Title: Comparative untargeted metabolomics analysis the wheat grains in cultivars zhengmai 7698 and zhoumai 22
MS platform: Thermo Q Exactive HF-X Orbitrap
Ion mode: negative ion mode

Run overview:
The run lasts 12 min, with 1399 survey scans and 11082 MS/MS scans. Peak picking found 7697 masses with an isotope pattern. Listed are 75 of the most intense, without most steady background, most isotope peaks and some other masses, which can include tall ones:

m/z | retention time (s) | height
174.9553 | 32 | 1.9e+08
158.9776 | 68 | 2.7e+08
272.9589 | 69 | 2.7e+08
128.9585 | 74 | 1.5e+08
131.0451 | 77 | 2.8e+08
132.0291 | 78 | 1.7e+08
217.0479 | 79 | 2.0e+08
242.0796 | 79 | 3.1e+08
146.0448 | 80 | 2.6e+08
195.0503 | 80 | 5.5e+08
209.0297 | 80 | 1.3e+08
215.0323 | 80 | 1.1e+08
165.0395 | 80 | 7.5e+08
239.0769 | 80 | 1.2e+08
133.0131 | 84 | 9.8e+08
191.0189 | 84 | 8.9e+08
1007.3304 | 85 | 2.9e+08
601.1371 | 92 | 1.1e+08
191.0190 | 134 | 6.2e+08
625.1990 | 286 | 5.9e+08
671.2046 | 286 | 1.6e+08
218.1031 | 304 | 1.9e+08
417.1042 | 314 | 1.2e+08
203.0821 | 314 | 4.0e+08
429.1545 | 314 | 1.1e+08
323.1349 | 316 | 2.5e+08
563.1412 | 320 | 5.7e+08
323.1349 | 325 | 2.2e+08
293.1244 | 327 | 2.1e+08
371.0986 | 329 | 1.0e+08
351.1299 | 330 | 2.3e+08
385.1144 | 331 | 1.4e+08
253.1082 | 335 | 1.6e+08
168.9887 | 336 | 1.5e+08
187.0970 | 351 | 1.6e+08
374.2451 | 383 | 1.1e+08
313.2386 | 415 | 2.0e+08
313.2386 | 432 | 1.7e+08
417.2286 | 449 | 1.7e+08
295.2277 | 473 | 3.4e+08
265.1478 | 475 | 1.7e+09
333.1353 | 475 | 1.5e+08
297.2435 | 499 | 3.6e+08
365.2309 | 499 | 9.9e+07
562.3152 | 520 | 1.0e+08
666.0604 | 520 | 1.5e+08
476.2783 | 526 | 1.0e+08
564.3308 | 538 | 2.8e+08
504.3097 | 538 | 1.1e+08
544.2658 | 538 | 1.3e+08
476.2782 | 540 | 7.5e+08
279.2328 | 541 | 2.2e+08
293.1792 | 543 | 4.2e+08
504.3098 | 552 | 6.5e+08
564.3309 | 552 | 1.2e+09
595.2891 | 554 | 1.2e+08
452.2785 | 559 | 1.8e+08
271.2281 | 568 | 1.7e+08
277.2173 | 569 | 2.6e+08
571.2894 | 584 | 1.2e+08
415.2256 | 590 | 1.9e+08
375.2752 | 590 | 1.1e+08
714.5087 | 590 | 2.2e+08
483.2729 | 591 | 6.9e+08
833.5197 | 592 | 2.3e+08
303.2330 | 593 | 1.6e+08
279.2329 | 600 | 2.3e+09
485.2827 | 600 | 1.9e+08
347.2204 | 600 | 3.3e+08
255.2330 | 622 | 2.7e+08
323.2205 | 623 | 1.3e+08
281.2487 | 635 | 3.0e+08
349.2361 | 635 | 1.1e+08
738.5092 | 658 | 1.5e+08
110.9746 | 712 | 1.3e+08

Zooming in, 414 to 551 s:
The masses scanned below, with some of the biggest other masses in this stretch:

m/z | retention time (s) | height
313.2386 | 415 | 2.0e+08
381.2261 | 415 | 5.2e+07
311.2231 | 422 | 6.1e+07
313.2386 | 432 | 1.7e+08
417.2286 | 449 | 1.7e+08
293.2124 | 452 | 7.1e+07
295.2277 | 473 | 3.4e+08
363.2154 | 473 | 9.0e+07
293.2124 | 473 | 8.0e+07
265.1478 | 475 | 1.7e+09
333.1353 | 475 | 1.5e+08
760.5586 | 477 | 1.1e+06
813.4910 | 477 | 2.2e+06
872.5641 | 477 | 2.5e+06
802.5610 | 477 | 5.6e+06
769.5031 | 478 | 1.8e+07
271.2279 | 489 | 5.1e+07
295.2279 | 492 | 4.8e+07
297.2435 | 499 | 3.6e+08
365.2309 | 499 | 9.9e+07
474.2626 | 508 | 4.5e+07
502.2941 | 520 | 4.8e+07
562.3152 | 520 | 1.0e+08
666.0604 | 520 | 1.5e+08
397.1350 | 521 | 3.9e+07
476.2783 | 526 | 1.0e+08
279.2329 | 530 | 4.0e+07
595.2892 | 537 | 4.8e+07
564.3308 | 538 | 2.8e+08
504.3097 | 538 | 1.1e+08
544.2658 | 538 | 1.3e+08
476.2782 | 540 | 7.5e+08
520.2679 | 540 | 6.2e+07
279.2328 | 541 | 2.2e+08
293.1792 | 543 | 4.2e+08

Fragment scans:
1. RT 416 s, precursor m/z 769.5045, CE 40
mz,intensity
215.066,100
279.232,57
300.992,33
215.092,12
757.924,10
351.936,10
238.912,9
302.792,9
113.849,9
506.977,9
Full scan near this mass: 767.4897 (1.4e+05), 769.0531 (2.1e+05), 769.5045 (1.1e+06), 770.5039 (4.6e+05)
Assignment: Tentative composition C42H74O10P-. A better scan would help confirm this. Much of the strong signal is not assigned to this ion.

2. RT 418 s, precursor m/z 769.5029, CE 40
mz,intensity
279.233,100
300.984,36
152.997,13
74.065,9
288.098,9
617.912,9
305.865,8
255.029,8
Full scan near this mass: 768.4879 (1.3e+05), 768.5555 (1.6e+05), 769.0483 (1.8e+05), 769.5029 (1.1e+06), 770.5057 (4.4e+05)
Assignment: Tentative composition C42H74O10P-.

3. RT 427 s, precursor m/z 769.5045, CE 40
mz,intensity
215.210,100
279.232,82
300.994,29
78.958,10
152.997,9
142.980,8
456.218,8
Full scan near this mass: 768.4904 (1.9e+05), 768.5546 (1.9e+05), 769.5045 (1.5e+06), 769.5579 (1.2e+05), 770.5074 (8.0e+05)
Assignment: Tentative composition C42H74O10P-. A better scan would help confirm this. Much of the strong signal is not assigned to this ion.

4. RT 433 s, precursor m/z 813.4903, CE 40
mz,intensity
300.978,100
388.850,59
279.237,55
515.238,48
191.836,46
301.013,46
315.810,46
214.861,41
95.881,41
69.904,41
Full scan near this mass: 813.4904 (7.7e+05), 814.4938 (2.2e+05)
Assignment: Tentative composition C43H74O12P-. This ion alone may not settle the call. Much of the strong signal is not assigned to this ion.

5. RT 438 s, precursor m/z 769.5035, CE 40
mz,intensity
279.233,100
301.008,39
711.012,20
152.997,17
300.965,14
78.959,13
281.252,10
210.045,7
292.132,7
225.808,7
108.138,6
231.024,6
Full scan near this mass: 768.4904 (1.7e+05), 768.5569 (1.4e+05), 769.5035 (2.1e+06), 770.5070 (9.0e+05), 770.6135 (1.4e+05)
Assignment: Tentative composition C42H74O10P-.

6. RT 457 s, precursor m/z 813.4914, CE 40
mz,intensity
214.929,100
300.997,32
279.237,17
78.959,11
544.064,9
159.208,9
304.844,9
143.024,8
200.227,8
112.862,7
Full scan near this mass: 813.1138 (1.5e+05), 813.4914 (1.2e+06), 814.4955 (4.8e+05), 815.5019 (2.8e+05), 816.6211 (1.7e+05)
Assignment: Tentative composition C43H74O12P-. This ion alone may not settle the call. Much of the strong signal is not assigned to this ion.

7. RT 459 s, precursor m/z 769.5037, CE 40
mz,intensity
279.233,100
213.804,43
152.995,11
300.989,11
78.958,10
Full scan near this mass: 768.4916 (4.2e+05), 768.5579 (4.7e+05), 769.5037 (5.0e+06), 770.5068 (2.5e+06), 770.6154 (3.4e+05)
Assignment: Level 3: PG 18:2_18:2 | C42H75O10P | [M-H]-. Chain lengths come from the fragments; sn-positions and double-bond positions are open.
Annotated peaks:
78.958 O3P-
152.995 C3H6O5P-

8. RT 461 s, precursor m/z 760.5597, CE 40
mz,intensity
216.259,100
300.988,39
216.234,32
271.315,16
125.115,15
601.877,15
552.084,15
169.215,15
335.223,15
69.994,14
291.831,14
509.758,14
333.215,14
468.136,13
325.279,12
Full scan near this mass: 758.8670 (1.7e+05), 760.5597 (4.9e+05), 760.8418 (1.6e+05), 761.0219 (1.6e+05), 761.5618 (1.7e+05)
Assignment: Tentative composition C41H78NO11-. This ion alone may not settle the call. Much of the strong signal is not assigned to this ion.

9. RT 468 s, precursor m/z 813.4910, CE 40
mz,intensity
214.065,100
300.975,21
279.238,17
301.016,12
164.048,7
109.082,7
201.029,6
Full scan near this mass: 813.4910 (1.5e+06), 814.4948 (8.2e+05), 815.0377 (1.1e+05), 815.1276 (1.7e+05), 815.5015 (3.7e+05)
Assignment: Tentative composition C43H74O12P-. This ion alone may not settle the call.

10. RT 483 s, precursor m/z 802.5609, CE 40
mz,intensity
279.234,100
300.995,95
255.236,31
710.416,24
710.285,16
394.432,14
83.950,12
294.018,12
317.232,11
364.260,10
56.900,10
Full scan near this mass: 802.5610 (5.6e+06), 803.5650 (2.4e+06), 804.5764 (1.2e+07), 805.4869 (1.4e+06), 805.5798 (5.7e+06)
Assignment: Composition C43H81NO10P-; not identified further. A better scan would help confirm this.

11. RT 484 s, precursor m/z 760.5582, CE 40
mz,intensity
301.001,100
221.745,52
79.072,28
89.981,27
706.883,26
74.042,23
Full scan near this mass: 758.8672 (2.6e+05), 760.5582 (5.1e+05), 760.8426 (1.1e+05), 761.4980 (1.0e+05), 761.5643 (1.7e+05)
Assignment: Tentative composition C41H78NO11-. A better scan would help confirm this. Much of the strong signal is not assigned to this ion.

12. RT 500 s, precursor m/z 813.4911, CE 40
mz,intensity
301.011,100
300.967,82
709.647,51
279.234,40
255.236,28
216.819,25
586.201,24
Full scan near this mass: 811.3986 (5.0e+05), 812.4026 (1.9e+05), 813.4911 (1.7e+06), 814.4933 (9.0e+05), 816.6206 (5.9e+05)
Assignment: Tentative composition C43H74O12P-. This ion alone may not settle the call. Much of the strong signal is not assigned to this ion.

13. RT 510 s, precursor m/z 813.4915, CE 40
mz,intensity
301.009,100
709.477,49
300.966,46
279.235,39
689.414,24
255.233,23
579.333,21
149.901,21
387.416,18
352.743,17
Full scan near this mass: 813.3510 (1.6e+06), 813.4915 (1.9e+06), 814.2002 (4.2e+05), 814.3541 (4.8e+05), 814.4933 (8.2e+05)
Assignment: Tentative composition C43H74O12P-. The spectrum may be mixed.

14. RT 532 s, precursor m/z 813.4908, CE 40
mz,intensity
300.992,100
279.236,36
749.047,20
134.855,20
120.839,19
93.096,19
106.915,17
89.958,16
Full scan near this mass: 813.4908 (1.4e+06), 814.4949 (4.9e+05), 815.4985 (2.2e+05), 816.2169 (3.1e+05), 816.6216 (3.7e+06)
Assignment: Tentative composition C43H74O12P-. This ion alone may not settle the call. Much of the strong signal is not assigned to this ion.

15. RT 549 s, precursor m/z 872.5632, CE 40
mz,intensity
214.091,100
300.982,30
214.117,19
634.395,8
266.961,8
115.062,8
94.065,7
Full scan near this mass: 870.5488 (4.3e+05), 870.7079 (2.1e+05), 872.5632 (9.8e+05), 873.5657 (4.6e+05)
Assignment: Tentative composition C46H83NO12P-. This ion alone may not settle the call. Estimated probability 0.72.
Annotated peaks:
94.065 C6H8N-
214.091 C6H16NO7-

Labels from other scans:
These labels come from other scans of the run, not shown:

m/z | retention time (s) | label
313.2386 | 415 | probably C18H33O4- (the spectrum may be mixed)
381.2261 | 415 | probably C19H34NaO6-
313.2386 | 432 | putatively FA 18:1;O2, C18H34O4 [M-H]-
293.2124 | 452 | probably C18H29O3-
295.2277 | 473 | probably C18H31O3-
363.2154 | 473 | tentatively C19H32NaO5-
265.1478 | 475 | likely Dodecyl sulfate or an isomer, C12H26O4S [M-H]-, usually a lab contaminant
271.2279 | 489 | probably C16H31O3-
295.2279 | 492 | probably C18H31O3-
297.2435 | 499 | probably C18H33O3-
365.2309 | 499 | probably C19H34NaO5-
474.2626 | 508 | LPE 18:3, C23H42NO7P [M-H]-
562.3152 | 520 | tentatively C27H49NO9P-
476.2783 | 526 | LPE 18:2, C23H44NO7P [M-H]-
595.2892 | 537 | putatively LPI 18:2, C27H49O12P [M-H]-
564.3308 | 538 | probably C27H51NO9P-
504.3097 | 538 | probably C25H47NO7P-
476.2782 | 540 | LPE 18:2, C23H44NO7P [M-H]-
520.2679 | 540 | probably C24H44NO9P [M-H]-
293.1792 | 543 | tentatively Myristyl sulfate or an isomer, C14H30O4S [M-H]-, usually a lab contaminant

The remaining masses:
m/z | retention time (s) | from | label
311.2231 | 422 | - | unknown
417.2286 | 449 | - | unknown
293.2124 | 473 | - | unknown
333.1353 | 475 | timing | probably [M-H+HCOONa]- of the molecule that gives 265.1478 (likely Dodecyl sulfate or an isomer), usually a lab contaminant
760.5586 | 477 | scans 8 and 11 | tentatively C41H78NO11- (the spectrum may be mixed)
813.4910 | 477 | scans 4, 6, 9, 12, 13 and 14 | tentatively C43H74O12P- (the spectrum may be mixed)
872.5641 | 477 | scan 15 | tentatively C46H83NO12P-
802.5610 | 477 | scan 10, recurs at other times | probably C43H81NO10P- (perhaps background, or a peak's tail)
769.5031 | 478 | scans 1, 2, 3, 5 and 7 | PG 18:2_18:2 or its isomer BMP, C42H75O10P [M-H]-
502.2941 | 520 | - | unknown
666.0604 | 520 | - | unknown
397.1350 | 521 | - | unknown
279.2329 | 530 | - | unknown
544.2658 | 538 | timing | probably [M-H+HCOONa]- of the molecule that gives 476.2782 (LPE 18:2)
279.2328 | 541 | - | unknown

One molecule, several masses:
- At 475 s, 2 masses probably come from one molecule, likely Dodecyl sulfate or an isomer (C12H26O4S), usually a lab contaminant: 265.1478 [M-H]- and 333.1353 [M-H+HCOONa]-.
- At 540 s, 2 masses probably come from one molecule, LPE 18:2 (C23H44NO7P): 476.2782 [M-H]- and 544.2658 [M-H+HCOONa]-.